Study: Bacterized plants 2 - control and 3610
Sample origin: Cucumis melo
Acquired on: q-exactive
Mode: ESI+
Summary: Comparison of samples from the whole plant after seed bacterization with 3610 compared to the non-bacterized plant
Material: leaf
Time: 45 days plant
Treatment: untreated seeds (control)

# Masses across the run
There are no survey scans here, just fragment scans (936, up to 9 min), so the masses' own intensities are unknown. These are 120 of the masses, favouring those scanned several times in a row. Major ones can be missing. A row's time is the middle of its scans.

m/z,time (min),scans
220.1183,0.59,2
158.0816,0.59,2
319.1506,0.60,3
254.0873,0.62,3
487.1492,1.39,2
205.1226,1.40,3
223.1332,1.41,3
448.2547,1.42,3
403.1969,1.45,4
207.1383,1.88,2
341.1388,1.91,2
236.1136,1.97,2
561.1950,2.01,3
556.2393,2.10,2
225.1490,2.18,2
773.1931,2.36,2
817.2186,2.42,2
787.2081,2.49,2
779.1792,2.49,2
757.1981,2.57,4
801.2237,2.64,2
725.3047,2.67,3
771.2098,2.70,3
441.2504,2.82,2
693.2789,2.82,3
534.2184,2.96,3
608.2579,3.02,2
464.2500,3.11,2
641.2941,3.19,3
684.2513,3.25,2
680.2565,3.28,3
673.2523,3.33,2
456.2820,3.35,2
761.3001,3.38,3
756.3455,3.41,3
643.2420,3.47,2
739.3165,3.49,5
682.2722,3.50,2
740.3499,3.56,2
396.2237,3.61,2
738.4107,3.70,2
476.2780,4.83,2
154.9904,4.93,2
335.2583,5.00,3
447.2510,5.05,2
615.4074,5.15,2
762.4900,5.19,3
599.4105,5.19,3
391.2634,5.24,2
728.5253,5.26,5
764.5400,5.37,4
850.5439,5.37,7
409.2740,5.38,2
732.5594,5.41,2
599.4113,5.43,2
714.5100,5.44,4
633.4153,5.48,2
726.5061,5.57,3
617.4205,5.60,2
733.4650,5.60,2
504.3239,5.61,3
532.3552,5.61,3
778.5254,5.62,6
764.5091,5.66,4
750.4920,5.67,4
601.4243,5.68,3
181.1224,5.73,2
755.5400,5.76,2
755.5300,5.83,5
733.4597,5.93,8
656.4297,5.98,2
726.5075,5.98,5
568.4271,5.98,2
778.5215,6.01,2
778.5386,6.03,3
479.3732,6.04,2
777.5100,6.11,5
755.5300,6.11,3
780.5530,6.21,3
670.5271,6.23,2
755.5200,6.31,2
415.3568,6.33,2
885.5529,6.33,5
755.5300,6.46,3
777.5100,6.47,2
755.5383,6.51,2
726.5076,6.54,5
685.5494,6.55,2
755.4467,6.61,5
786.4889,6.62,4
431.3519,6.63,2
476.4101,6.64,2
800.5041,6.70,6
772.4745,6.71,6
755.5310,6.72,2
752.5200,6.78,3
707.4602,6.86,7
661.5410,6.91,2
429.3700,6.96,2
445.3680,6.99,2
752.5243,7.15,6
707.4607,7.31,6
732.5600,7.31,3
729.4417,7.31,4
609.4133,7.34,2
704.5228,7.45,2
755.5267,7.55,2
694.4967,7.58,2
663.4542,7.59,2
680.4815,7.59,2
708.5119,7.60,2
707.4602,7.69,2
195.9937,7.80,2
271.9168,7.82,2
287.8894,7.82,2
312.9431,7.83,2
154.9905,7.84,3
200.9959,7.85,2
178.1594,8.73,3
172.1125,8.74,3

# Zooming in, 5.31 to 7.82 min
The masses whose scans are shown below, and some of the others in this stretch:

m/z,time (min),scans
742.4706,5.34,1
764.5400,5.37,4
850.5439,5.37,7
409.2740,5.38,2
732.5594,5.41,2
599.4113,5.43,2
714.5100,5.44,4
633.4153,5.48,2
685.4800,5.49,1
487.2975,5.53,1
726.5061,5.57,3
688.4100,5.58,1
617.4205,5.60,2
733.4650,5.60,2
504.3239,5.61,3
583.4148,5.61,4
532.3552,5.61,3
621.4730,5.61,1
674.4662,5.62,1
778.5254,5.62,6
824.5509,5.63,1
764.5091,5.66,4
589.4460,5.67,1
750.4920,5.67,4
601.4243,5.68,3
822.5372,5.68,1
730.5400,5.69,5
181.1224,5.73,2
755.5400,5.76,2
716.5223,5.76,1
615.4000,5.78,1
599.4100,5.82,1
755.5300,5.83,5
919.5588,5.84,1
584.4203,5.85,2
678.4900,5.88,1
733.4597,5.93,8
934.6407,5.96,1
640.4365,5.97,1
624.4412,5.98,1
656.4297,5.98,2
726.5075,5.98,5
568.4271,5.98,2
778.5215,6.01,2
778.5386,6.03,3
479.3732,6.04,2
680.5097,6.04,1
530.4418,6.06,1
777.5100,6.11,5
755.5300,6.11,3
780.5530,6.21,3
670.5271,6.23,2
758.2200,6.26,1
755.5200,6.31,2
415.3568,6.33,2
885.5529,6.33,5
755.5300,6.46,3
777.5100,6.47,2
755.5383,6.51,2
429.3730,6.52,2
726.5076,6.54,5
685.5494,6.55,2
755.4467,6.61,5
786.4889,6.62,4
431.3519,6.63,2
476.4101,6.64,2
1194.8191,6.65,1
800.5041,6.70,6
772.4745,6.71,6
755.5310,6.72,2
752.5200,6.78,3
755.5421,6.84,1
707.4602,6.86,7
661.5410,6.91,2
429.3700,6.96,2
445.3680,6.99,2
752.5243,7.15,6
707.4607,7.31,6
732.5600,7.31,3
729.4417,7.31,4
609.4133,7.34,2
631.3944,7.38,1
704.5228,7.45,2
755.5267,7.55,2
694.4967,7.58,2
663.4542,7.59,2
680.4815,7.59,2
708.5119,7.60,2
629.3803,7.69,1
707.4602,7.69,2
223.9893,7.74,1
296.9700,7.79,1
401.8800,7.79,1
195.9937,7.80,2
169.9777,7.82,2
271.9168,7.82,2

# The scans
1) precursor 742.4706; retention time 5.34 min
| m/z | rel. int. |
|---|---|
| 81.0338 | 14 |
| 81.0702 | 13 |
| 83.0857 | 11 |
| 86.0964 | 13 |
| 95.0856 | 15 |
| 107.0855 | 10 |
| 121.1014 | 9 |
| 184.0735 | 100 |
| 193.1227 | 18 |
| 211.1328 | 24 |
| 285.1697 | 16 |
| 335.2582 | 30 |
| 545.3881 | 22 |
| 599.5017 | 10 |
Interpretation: Low-mass fragments fit 121.1014 C9H13+, 107.0855 C8H11+, 95.0856 C7H11+, 86.0964 C5H12N+, 83.0857 C6H11+, 81.0702 C6H9+, 81.0338 C5H5O+. Ranked ion formulas (unconfirmed): C46H64NO7+ 0.11. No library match.

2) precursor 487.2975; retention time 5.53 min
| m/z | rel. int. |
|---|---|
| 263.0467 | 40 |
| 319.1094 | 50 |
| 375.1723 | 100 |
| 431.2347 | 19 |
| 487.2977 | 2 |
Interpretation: [M+H]+ of C29H43O4P; best candidate, uncertain: CC(C)(C)c1cc2c(c(C(C)(C)C)c1)OP(=O)(O)Oc1c(cc(C(C)(C)C)cc1C(C)(C)C)C2. Confidence 0.54. Class: Organic phosphoric acids and derivatives.
Peaks: 263.0467 C13H12O4P+; 319.1094 C17H20O4P+ (loss of C12H24); 375.1723 C21H28O4P+ (loss of C8H16); 431.2347 C25H36O4P+ (loss of C4H8); 487.2977 C29H44O4P+ (precursor)
Possible structures for C29H43O4P [M+H]+ (probability): CC(C)(C)c1cc2c(c(C(C)(C)C)c1)OP(=O)(O)Oc1c(cc(C(C)(C)C)cc1C(C)(C)C)C2: 0.54; CC(C)(C)c1ccc2c(C(C)(C)C)c1Cc1c(C(C)(C)C)ccc(c1C(C)(C)C)OP(=O)(O)O2: 0.04; COP1(=O)Oc2c(cc(C(C)(C)C)cc2C(C)(C)C)-c2cc(C(C)(C)C)cc(C(C)(C)C)c2O1: 0.04; CC(C)(C)c1cc2c(c(C(C)(C)C)c1)Cc1c(cc(C(C)(C)C)cc1C(C)(C)C)OP(=O)(O)O2: 0.04; other: 0.34

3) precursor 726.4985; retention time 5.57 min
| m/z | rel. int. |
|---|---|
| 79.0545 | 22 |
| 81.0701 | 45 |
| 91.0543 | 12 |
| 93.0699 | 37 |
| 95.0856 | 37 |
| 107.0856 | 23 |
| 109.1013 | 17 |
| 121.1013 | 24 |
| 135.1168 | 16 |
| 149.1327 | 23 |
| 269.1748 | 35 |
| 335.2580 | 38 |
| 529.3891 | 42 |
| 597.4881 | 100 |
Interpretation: Best ion formula, uncertain: C34H73NNaO13+. Another ion of the same compound would help confirm this. Confidence 0.56.
Peaks: 79.0545 C6H7+; 81.0701 C6H9+; 91.0543 C7H7+; 93.0699 C7H9+; 95.0856 C7H11+; 107.0856 C8H11+; 109.1013 C8H13+; 121.1013 C9H13+; 135.1168 C10H15+; 149.1327 C11H17+; 269.1748 C15H25O4+; 335.2580 C21H35O3+

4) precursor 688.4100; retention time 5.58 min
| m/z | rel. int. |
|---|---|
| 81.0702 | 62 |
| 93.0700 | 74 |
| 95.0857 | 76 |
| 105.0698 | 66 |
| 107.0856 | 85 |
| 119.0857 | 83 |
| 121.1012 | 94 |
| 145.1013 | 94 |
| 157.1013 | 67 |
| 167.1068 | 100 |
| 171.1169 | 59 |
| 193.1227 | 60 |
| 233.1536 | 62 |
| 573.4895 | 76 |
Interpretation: Low-mass fragments fit 171.1169 C13H15+, 157.1013 C12H13+, 145.1013 C11H13+, 121.1012 C9H13+, 119.0857 C9H11+, 107.0856 C8H11+, 105.0698 C8H9+, 95.0857 C7H11+, 93.0700 C7H9+, 81.0702 C6H9+. No confident formula. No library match.

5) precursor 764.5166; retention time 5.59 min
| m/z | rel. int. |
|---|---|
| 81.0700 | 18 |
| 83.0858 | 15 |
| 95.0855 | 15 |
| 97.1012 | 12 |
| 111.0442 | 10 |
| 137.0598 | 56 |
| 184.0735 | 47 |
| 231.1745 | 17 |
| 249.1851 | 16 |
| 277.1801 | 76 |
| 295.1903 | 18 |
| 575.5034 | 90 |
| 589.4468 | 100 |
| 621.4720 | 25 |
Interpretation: Low-mass fragments fit 111.0442 C6H7O2+, 97.1012 C7H13+, 95.0855 C7H11+, 83.0858 C6H11+, 81.0700 C6H9+. No confident formula. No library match.

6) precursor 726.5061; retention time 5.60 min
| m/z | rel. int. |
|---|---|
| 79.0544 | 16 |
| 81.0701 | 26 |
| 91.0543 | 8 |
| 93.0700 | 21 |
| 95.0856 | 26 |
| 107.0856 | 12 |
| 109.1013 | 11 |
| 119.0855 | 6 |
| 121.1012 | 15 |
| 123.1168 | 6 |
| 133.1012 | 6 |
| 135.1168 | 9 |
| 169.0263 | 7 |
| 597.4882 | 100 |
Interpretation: Tentatively CCC=CCC=CCC=CCCCCCCCC(=O)OC(COC(=O)CCCCCCCC=CCC=CCCCCC)COP(=O)(O)OC or a related isomer (C40H69O8P, [M+NH4]+). Confidence 0.66. Class: Glycerophospholipids.
Peaks: 79.0544 C6H7+; 81.0701 C6H9+; 91.0543 C7H7+; 93.0700 C7H9+; 95.0856 C7H11+; 107.0856 C8H11+; 109.1013 C8H13+; 119.0855 C9H11+; 121.1012 C9H13+; 123.1168 C9H15+; 133.1012 C10H13+; 135.1168 C10H15+; 169.0263 C4H10O5P+

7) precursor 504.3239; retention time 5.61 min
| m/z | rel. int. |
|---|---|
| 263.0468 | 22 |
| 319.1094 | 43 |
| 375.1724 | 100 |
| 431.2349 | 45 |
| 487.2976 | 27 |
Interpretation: Elutes with scan 2, and the two masses fit one molecule, C29H43O4P, as [M+H]+ there and [M+NH4]+ here. [M+NH4]+ of C29H43O4P; best candidate, uncertain: CC(C)(C)c1cc2c(c(C(C)(C)C)c1)OP(=O)(O)Oc1c(cc(C(C)(C)C)cc1C(C)(C)C)C2. Confidence 0.63.
Peaks: 263.0468 C13H12O4P+; 319.1094 C17H20O4P+ (loss of C12H27N); 375.1724 C21H28O4P+ (loss of C8H19N); 431.2349 C25H36O4P+ (loss of C4H11N); 487.2976 C29H44O4P+ (loss of NH3)
Possible structures for C29H43O4P [M+NH4]+ (probability): CC(C)(C)c1cc2c(c(C(C)(C)C)c1)OP(=O)(O)Oc1c(cc(C(C)(C)C)cc1C(C)(C)C)C2: 0.63; other: 0.37

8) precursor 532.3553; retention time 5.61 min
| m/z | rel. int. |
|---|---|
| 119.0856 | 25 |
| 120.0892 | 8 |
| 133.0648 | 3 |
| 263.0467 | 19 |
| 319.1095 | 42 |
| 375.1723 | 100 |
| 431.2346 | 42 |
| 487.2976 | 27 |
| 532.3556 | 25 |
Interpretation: Losses from the precursor: C2H7N to 487.2976. Low-mass fragments fit 119.0856 C9H11+. No confident formula. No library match.

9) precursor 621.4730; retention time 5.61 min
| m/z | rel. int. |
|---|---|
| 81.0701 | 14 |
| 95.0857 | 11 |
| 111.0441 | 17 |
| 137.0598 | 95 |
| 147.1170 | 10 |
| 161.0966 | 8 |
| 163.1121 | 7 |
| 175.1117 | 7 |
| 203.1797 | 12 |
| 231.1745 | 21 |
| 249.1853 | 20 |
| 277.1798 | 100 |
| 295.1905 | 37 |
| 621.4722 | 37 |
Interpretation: Best ion formula, uncertain: C37H65O7+. Confidence 0.64.
Peaks: 81.0701 C6H9+; 95.0857 C7H11+; 111.0441 C6H7O2+; 137.0598 C8H9O2+; 147.1170 C11H15+; 161.0966 C11H13O+; 163.1121 C11H15O+; 175.1117 C12H15O+; 203.1797 C15H23+; 231.1745 C16H23O+; 249.1853 C16H25O2+; 277.1798 C17H25O3+; 295.1905 C17H27O4+; 621.4722 C37H65O7+ (precursor)

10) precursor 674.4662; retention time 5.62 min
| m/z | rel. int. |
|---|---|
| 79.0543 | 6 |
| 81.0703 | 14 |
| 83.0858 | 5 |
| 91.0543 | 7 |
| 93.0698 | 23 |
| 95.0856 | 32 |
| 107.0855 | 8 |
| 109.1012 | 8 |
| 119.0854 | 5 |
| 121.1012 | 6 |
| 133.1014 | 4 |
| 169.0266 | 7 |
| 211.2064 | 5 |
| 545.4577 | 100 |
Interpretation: [M+NH4]+ of C39H60O8; best candidate, uncertain: CC(C)(C)c1cc(CCC(=O)OCC(CO)(CO)COC(=O)CCc2cc(C(C)(C)C)c(O)c(C(C)(C)C)c2)cc(C(C)(C)C)c1O. A better scan would help confirm this. Confidence 0.53.
Peaks: 79.0543 C6H7+; 81.0703 C6H9+; 83.0858 C6H11+; 91.0543 C7H7+; 93.0698 C7H9+; 95.0856 C7H11+; 107.0855 C8H11+; 109.1012 C8H13+; 119.0854 C9H11+; 121.1012 C9H13+; 133.1014 C10H13+; 211.2064 C14H27O+; 545.4577 C35H61O4+ (loss of C4H3NO4)
Possible structures for C39H60O8 [M+NH4]+ (probability): CC(C)(C)c1cc(CCC(=O)OCC(CO)(CO)COC(=O)CCc2cc(C(C)(C)C)c(O)c(C(C)(C)C)c2)cc(C(C)(C)C)c1O: 0.53; other: 0.47

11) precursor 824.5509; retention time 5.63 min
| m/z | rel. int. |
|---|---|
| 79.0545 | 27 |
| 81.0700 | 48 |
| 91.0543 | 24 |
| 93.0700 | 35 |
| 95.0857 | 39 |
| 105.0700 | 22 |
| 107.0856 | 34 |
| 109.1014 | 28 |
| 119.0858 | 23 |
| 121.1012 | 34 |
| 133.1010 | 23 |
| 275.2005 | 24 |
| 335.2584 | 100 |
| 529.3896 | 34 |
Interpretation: Low-mass fragments fit 133.1010 C10H13+, 121.1012 C9H13+, 119.0858 C9H11+, 109.1014 C8H13+, 107.0856 C8H11+, 105.0700 C8H9+, 95.0857 C7H11+, 93.0700 C7H9+, 91.0543 C7H7+, 81.0700 C6H9+, 79.0545 C6H7+. No confident formula. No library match.

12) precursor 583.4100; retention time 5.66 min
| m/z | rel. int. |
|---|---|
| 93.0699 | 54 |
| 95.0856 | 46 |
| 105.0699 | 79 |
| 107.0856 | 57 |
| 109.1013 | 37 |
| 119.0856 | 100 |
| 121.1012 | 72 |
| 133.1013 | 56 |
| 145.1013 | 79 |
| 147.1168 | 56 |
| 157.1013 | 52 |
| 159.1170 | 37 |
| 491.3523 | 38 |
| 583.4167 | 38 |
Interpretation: Low-mass fragments fit 159.1170 C12H15+, 157.1013 C12H13+, 147.1168 C11H15+, 145.1013 C11H13+, 133.1013 C10H13+, 121.1012 C9H13+, 119.0856 C9H11+, 109.1013 C8H13+, 107.0856 C8H11+, 105.0699 C8H9+, 95.0856 C7H11+, 93.0699 C7H9+. Ranked ion formulas (unconfirmed): C35H55N2O5+ 0.12. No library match.

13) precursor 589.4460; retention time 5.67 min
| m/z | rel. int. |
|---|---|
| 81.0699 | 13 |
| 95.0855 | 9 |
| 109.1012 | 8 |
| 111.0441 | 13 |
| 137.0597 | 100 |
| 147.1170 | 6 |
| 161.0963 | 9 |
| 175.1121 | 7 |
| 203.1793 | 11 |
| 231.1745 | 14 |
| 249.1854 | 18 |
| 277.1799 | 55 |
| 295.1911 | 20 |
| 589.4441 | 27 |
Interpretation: Ranked ion formulas (unconfirmed): C36H61O6+ 0.80. Under C36H61O6+: fragments: 295.1911 C17H27O4+, 277.1799 C17H25O3+, 249.1854 C16H25O2+, 231.1745 C16H23O+, 203.1793 C15H23+, 175.1121 C12H15O+, 161.0963 C11H13O+, 147.1170 C11H15+, 137.0597 C8H9O2+, 111.0441 C6H7O2+, 109.1012 C8H13+, 95.0855 C7H11+, 81.0699 C6H9+. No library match.

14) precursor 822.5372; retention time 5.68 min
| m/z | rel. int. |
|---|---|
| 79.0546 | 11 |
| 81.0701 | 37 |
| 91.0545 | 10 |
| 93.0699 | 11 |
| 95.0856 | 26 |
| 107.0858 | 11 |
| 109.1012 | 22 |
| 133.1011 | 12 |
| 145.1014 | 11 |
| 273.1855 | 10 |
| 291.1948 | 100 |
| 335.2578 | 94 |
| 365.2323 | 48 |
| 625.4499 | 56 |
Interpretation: Best ion formula, uncertain: C45H76NO12+. Confidence 0.78.
Peaks: 79.0546 C6H7+; 81.0701 C6H9+; 91.0545 C7H7+; 93.0699 C7H9+; 95.0856 C7H11+; 107.0858 C8H11+; 109.1012 C8H13+; 133.1011 C10H13+; 145.1014 C11H13+; 273.1855 C18H25O2+; 291.1948 C18H27O3+; 335.2578 C21H35O3+; 365.2323 C21H33O5+; 625.4499 C42H59NO3+•

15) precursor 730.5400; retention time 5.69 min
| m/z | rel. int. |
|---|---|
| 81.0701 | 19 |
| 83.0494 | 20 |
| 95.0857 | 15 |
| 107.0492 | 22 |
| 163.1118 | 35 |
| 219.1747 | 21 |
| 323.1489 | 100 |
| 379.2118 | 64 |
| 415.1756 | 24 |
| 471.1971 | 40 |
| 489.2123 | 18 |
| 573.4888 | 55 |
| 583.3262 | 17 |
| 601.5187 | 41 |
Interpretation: Best ion formula, uncertain: C40H77NO8P+. A better scan would help confirm this.

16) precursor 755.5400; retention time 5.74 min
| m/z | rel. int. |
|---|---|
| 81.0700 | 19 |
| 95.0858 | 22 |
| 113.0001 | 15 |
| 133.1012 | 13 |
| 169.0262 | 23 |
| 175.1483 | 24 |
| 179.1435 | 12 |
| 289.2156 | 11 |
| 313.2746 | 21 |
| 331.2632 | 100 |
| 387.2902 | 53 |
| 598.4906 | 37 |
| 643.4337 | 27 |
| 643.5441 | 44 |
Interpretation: Low-mass fragments fit 133.1012 C10H13+, 95.0858 C7H11+, 81.0700 C6H9+. No confident formula. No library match.

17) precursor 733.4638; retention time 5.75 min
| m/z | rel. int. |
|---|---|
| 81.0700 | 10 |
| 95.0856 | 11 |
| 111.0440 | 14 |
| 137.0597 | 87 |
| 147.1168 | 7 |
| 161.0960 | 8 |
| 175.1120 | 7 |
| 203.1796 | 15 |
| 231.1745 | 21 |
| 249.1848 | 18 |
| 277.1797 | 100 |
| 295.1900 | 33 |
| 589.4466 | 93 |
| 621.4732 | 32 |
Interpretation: Low-mass fragments fit 147.1168 C11H15+, 111.0440 C6H7O2+, 95.0856 C7H11+, 81.0700 C6H9+. Ranked ion formulas (unconfirmed): C40H65N2O10+ 0.30. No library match.

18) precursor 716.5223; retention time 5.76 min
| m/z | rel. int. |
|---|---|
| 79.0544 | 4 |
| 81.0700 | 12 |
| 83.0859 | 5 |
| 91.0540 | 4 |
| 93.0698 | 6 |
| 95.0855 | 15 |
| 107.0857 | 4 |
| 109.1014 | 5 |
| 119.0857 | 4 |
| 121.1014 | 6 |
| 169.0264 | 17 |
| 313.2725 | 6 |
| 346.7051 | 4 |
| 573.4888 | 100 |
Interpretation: Ion C39H75NO8P+, likely [M+NH4]+ of C39H71O8P; structure open. Confidence 0.98.
Peaks: 79.0544 C6H7+; 81.0700 C6H9+; 83.0859 C6H11+; 91.0540 C7H7+; 93.0698 C7H9+; 95.0855 C7H11+; 109.1014 C8H13+; 121.1014 C9H13+; 169.0264 C4H10O5P+; 573.4888 C37H65O4+

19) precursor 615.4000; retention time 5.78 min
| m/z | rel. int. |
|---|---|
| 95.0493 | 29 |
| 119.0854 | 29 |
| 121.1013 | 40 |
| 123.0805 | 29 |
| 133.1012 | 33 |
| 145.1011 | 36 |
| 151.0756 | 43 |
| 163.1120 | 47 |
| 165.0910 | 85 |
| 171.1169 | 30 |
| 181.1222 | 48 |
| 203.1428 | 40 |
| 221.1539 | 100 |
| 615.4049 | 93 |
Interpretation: Low-mass fragments fit 171.1169 C13H15+, 163.1120 C11H15O+, 145.1011 C11H13+, 133.1012 C10H13+, 123.0805 C8H11O+, 121.1013 C9H13+, 119.0854 C9H11+, 95.0493 C6H7O+. Ranked ion formulas (unconfirmed): C31H61NaO8P+ 0.37; C35H55N2O7+ 0.16. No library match.

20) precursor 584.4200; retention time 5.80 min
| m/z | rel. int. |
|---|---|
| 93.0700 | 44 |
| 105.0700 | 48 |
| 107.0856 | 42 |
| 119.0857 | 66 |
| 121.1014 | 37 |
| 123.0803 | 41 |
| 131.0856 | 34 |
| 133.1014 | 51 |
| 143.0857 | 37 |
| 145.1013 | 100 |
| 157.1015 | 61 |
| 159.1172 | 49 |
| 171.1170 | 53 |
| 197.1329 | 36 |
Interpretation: Low-mass fragments fit 171.1170 C13H15+, 159.1172 C12H15+, 157.1015 C12H13+, 145.1013 C11H13+, 143.0857 C11H11+, 133.1014 C10H13+, 131.0856 C10H11+, 123.0803 C8H11O+, 121.1014 C9H13+, 119.0857 C9H11+, 107.0856 C8H11+, 105.0700 C8H9+, 93.0700 C7H9+. No confident formula. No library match.

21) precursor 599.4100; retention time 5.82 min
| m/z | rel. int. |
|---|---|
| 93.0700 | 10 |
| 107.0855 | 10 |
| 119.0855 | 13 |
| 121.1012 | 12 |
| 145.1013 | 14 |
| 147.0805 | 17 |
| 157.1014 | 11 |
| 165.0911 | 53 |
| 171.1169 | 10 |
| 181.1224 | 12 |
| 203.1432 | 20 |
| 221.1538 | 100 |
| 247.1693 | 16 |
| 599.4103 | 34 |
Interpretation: Best ion formula, uncertain: C40H55O4+. Confidence 0.81.
Peaks: 93.0700 C7H9+; 107.0855 C8H11+; 119.0855 C9H11+; 121.1012 C9H13+; 145.1013 C11H13+; 147.0805 C10H11O+; 157.1014 C12H13+; 165.0911 C10H13O2+; 171.1169 C13H15+; 181.1224 C11H17O2+; 203.1432 C14H19O+; 221.1538 C14H21O2+; 247.1693 C16H23O2+; 599.4103 C40H55O4+ (precursor)

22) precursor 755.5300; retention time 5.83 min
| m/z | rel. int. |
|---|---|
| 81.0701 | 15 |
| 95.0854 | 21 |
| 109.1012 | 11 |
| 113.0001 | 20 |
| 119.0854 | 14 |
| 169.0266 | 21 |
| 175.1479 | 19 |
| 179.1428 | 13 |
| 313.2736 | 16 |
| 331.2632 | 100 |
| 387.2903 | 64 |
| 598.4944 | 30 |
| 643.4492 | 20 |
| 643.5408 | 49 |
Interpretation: Low-mass fragments fit 119.0854 C9H11+, 109.1012 C8H13+, 95.0854 C7H11+, 81.0701 C6H9+. No confident formula. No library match.

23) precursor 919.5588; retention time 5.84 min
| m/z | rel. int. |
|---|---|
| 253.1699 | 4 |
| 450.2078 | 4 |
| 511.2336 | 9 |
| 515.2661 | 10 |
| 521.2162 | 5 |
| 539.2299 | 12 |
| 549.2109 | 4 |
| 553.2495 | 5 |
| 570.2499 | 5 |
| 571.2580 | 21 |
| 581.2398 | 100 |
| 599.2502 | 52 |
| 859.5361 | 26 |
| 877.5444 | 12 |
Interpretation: Best ion formula, uncertain: C55H75N4O8+. Confidence 0.63.
Peaks: 450.2078 C30H28NO3+; 521.2162 C30H33O8+; 539.2299 C31H31N4O5+; 570.2499 C34H36NO7+; 581.2398 C33H33N4O6+; 599.2502 C33H35N4O7+; 859.5361 C53H71N4O6+ (loss of C2H4O2); 877.5444 C53H73N4O7+ (loss of C2H2O)

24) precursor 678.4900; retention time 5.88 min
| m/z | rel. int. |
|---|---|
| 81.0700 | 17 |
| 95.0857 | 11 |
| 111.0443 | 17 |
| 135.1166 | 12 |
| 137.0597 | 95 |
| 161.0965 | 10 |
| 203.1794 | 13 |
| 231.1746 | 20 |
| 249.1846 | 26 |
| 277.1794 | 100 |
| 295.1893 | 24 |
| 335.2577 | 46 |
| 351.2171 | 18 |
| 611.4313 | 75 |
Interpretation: Best ion formula, uncertain: C37H69NNaO8+. Another ion of the same compound would help confirm this. Confidence 0.74.
Peaks: 81.0700 C6H9+; 95.0857 C7H11+; 111.0443 C6H7O2+; 135.1166 C10H15+; 137.0597 C8H9O2+; 161.0965 C11H13O+; 203.1794 C15H23+; 231.1746 C16H23O+; 249.1846 C16H25O2+; 277.1794 C17H25O3+; 295.1893 C15H28NaO4+; 335.2577 C21H35O3+; 351.2171 C20H31O5+

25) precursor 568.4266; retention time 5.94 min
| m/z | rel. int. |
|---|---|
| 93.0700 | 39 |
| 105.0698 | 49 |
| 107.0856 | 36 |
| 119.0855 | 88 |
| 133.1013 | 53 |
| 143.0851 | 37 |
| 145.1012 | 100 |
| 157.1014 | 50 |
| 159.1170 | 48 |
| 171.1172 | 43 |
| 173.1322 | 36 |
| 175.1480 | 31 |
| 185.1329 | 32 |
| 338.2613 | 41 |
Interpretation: Low-mass fragments fit 173.1322 C13H17+, 171.1172 C13H15+, 159.1170 C12H15+, 157.1014 C12H13+, 145.1012 C11H13+, 143.0851 C11H11+, 133.1013 C10H13+, 119.0855 C9H11+, 107.0856 C8H11+, 105.0698 C8H9+, 93.0700 C7H9+. Ranked ion formulas (unconfirmed): C38H54N3O+ 0.35. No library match.

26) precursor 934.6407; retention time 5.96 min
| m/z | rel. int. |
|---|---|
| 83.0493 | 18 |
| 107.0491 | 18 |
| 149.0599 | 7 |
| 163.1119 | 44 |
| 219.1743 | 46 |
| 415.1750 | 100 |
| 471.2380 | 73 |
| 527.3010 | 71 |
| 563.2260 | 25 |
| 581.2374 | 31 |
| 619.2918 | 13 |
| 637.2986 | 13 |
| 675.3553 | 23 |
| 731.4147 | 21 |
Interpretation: [M+NH4]+ of C56H84O10, probably CC(C)(C)c1cc(CCC(=O)OCC(CO)(COC(=O)CCc2cc(C(C)(C)C)c(O)c(C(C)(C)C)c2)COC(=O)CCc2cc(C(C)(C)C)c(O)c(C(C)(C)C)c2)cc(C(C)(C)C)c1O. Confidence 0.74.
Peaks: 83.0493 C5H7O+; 107.0491 C7H7O+ hydroxybenzyl; 149.0599 C9H9O2+; 163.1119 C11H15O+; 219.1743 C15H23O+ from *Cc1cc(C(C)(C)C)c(O)c(C(C)(C)C)c1; 415.1750 C23H27O7+; 471.2380 C27H35O7+; 527.3010 C31H43O7+; 581.2374 C32H37O10+; 637.2986 C36H45O10+
Possible structures for C56H84O10 [M+NH4]+ (probability): CC(C)(C)c1cc(CCC(=O)OCC(CO)(COC(=O)CCc2cc(C(C)(C)C)c(O)c(C(C)(C)C)c2)COC(=O)CCc2cc(C(C)(C)C)c(O)c(C(C)(C)C)c2)cc(C(C)(C)C)c1O: 0.74; other: 0.26

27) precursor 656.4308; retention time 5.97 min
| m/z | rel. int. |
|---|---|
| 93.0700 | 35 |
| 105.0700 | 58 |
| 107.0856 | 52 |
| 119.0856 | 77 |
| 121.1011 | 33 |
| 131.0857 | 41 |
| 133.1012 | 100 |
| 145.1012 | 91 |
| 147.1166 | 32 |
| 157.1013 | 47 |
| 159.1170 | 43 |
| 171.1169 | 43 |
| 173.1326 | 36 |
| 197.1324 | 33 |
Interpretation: Low-mass fragments fit 173.1326 C13H17+, 171.1169 C13H15+, 159.1170 C12H15+, 157.1013 C12H13+, 147.1166 C11H15+, 145.1012 C11H13+, 133.1012 C10H13+, 131.0857 C10H11+, 121.1011 C9H13+, 119.0856 C9H11+, 107.0856 C8H11+, 105.0700 C8H9+, 93.0700 C7H9+. Ranked ion formulas (unconfirmed): C42H58NO5+ 0.41. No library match.

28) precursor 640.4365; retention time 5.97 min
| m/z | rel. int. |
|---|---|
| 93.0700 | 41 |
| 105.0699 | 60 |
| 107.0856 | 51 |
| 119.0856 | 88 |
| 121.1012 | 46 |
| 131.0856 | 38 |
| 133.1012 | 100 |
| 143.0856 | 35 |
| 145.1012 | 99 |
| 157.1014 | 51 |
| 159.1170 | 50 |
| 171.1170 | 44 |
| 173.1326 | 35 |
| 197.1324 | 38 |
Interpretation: Best ion formula, uncertain: C42H58NO4+. Confidence 0.72.
Peaks: 93.0700 C7H9+; 105.0699 C8H9+; 107.0856 C8H11+; 119.0856 C9H11+; 121.1012 C9H13+; 131.0856 C10H11+; 133.1012 C10H13+; 143.0856 C11H11+; 145.1012 C11H13+; 157.1014 C12H13+; 159.1170 C12H15+; 171.1170 C13H15+; 173.1326 C13H17+; 197.1324 C15H17+

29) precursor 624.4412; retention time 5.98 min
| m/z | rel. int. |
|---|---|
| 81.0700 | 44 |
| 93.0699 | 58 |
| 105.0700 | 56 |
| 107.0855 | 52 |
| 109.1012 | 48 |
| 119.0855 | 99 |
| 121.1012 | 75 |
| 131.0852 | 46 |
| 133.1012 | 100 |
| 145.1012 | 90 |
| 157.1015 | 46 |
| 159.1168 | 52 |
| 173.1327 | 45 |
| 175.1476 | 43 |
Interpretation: Best ion formula, uncertain: C42H58NO3+. Confidence 0.53.
Peaks: 81.0700 C6H9+; 93.0699 C7H9+; 105.0700 C8H9+; 107.0855 C8H11+; 109.1012 C8H13+; 119.0855 C9H11+; 121.1012 C9H13+; 131.0852 C10H11+; 133.1012 C10H13+; 145.1012 C11H13+; 157.1015 C12H13+; 159.1168 C12H15+; 173.1327 C13H17+; 175.1476 C13H19+

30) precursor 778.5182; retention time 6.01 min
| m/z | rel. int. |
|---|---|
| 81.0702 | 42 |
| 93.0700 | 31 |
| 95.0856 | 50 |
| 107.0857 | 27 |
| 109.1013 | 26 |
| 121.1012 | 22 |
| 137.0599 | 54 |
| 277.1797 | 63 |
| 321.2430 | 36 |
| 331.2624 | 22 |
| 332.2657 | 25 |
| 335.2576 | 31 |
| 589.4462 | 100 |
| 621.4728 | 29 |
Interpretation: Low-mass fragments fit 121.1012 C9H13+, 109.1013 C8H13+, 107.0857 C8H11+, 95.0856 C7H11+, 93.0700 C7H9+, 81.0702 C6H9+. No confident formula. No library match.

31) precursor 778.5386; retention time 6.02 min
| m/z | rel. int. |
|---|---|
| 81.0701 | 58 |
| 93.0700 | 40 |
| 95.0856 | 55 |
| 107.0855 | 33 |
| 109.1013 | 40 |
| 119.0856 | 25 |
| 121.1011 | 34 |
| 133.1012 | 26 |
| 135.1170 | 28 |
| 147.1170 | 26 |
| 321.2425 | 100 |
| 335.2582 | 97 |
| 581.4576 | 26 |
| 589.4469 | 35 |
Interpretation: Best ion formula, uncertain: C42H78NNaO8P+. Another ion of the same compound would help confirm this. Confidence 0.77.
Peaks: 81.0701 C6H9+; 93.0700 C7H9+; 95.0856 C7H11+; 107.0855 C8H11+; 109.1013 C8H13+; 119.0856 C9H11+; 121.1011 C9H13+; 133.1012 C10H13+; 135.1170 C10H15+; 147.1170 C11H15+; 321.2425 C20H33O3+; 335.2582 C21H35O3+

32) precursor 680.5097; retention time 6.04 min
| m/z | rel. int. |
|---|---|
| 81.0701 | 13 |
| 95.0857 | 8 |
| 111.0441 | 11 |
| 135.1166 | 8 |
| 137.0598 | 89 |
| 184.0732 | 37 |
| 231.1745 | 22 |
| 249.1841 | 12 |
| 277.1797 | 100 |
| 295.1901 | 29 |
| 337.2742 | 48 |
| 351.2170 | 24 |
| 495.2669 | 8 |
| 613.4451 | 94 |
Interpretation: Ranked ion formulas (unconfirmed): C39H70NO8+ 0.82. The first would be C39H69NO8 as [M+H]+. Under C39H70NO8+: assigned product ions: 613.4451 C38H61O6+, 351.2170 C20H31O5+, 337.2742 C21H37O3+, 295.1901 C17H27O4+, 277.1797 C17H25O3+, 249.1841 C16H25O2+, 231.1745 C16H23O+, 137.0598 C8H9O2+, 135.1166 C10H15+, 111.0441 C6H7O2+, 95.0857 C7H11+, 81.0701 C6H9+. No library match.

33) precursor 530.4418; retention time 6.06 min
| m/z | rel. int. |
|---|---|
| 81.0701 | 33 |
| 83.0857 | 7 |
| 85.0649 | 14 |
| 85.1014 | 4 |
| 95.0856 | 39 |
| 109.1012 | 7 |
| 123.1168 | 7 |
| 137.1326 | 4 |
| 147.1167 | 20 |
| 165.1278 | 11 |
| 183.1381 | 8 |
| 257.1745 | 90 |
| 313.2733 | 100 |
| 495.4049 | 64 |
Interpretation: Best ion formula, uncertain: C30H60NO6+.
Peaks: 81.0701 C6H9+; 83.0857 C6H11+; 85.0649 C5H9O+; 95.0856 C7H11+; 109.1012 C8H13+; 123.1168 C9H15+; 147.1167 C11H15+; 165.1278 C11H17O+; 183.1381 C11H19O2+; 257.1745 C14H25O4+; 313.2733 C19H37O3+; 495.4049 C30H55O5+ (loss of H2O + NH3)

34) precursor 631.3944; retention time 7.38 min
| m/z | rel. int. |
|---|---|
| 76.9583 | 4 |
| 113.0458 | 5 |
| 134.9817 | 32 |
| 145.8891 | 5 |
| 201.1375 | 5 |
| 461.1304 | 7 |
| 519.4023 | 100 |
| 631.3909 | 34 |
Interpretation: Ion C31H61NaO9P+, likely [M+Na]+ of C31H61O9P; structure open. Confidence 0.86. Class: Glycerophospholipids. Another ion of the same compound would help confirm this.
Peaks: 134.9817 CH5NaO4P+; 519.4023 C30H56NaO5+ (loss of CH5O4P); 631.3909 C31H61NaO9P+ (precursor)

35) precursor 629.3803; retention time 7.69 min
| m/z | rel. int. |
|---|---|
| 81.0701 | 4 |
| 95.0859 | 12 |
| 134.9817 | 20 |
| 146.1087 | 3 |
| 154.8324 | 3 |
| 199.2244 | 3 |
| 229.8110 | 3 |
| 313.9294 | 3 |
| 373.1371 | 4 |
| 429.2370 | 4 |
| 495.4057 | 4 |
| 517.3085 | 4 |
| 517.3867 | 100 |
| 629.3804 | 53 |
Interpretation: Low-mass fragments fit 95.0859 C7H11+. Ranked ion formulas (unconfirmed): C31H59NaO9P+ 0.44. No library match.

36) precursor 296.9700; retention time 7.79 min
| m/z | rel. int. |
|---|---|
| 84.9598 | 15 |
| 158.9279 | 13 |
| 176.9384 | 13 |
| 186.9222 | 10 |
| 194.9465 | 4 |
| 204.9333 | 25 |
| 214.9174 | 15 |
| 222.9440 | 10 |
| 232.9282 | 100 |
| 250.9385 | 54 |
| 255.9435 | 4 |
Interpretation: Likely inorganic or metal-containing ion. Confidence 0.80.

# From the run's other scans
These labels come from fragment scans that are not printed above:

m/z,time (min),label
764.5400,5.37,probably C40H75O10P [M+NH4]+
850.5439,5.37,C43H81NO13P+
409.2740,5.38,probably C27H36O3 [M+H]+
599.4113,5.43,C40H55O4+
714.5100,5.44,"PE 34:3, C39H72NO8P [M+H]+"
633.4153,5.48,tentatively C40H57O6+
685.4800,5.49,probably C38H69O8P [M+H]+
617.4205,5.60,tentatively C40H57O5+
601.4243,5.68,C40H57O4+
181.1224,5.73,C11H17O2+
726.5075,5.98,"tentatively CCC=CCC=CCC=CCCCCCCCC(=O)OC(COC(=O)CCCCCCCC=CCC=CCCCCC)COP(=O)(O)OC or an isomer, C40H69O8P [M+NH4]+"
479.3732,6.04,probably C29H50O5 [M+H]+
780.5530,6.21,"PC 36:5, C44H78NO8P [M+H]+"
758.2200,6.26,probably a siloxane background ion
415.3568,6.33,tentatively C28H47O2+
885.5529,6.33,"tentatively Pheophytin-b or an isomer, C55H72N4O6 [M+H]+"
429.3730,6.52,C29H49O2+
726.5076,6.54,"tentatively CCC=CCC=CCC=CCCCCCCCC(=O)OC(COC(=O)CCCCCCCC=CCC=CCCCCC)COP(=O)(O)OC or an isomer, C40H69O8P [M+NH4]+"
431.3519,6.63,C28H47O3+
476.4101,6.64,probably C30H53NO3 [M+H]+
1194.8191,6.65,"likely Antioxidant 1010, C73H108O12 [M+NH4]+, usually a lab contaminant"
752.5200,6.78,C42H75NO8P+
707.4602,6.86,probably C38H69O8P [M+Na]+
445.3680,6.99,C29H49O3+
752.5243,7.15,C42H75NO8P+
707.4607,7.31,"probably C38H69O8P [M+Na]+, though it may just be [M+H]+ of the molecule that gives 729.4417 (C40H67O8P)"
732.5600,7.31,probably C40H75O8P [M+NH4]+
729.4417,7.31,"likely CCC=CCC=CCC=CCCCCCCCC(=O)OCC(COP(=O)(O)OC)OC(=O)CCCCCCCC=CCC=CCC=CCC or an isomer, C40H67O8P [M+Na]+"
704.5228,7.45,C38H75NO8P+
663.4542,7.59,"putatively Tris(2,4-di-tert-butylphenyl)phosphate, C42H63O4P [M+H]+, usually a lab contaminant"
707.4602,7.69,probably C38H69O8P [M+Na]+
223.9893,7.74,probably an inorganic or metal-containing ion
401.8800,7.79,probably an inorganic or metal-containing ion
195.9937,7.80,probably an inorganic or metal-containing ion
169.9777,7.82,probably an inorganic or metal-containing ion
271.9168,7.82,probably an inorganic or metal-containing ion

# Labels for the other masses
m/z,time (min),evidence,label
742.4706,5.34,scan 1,unknown
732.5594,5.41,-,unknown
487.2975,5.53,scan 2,"tentatively CC(C)(C)c1cc2c(c(C(C)(C)C)c1)OP(=O)(O)Oc1c(cc(C(C)(C)C)cc1C(C)(C)C)C2, C29H43O4P [M+H]+, usually a lab contaminant"
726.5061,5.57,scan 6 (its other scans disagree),"tentatively CCC=CCC=CCC=CCCCCCCCC(=O)OC(COC(=O)CCCCCCCC=CCC=CCCCCC)COP(=O)(O)OC or an isomer, C40H69O8P [M+NH4]+"
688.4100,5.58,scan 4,unknown
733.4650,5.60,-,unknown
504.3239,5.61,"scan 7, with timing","probably [M+NH4]+ of the molecule that gives 487.2975 (C29H43O4P), usually a lab contaminant"
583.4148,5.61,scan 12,unknown
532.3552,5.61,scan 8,unknown
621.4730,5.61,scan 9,tentatively C37H65O7+
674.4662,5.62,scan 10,"tentatively CC(C)(C)c1cc(CCC(=O)OCC(CO)(CO)COC(=O)CCc2cc(C(C)(C)C)c(O)c(C(C)(C)C)c2)cc(C(C)(C)C)c1O, C39H60O8 [M+NH4]+, usually a lab contaminant"
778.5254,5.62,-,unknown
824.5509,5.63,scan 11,unknown
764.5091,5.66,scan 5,unknown
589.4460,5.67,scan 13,unknown
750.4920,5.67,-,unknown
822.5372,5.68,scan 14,tentatively C45H76NO12+
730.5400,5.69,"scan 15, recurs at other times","tentatively C40H77NO8P+ (perhaps background, or a peak's tail)"
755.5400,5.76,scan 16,unknown
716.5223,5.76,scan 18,probably C39H71O8P [M+NH4]+
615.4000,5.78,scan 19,unknown
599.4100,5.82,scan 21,tentatively C40H55O4+
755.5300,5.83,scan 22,unknown
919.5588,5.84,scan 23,tentatively C55H75N4O8+
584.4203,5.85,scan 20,unknown
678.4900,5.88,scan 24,tentatively C37H69NNaO8+
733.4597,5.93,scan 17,unknown
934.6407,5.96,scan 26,"likely CC(C)(C)c1cc(CCC(=O)OCC(CO)(COC(=O)CCc2cc(C(C)(C)C)c(O)c(C(C)(C)C)c2)COC(=O)CCc2cc(C(C)(C)C)c(O)c(C(C)(C)C)c2)cc(C(C)(C)C)c1O, C56H84O10 [M+NH4]+, usually a lab contaminant"
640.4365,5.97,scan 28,tentatively C42H58NO4+
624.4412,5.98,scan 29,tentatively C42H58NO3+
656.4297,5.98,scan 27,unknown
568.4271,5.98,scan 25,unknown
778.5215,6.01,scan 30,unknown
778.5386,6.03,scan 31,tentatively C42H78NNaO8P+
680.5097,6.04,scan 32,unknown
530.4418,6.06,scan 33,tentatively C30H60NO6+
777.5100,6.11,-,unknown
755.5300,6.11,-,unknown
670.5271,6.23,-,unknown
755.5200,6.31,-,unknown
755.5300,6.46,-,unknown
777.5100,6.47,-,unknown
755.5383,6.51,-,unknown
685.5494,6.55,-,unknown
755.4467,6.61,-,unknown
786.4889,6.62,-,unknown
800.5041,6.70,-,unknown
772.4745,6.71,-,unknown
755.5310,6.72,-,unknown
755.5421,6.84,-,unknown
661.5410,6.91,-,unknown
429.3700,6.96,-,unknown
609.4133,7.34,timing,probably [M+H]+ of the molecule that gives 631.3944 (C31H61O9P)
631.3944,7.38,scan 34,probably C31H61O9P [M+Na]+
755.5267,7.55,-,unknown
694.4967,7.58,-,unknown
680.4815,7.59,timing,"probably [M+NH4]+ of the molecule that gives 663.4542 (putatively Tris(2,4-di-tert-butylphenyl)phosphate), usually a lab contaminant"
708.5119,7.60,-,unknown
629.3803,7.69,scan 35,unknown
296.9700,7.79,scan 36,probably an inorganic or metal-containing ion

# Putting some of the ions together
- At 5.53 min, 2 masses probably come from one molecule, tentatively CC(C)(C)c1cc2c(c(C(C)(C)C)c1)OP(=O)(O)Oc1c(cc(C(C)(C)C)cc1C(C)(C)C)C2 (C29H43O4P), usually a lab contaminant: 487.2975 [M+H]+ and 504.3239 [M+NH4]+.
- At 7.38 min, 2 masses probably come from one molecule, C31H61O9P: 631.3944 [M+Na]+ and 609.4133 [M+H]+.
- At 7.59 min, 2 masses probably come from one molecule, putatively Tris(2,4-di-tert-butylphenyl)phosphate (C42H63O4P), usually a lab contaminant: 663.4542 [M+H]+ and 680.4815 [M+NH4]+.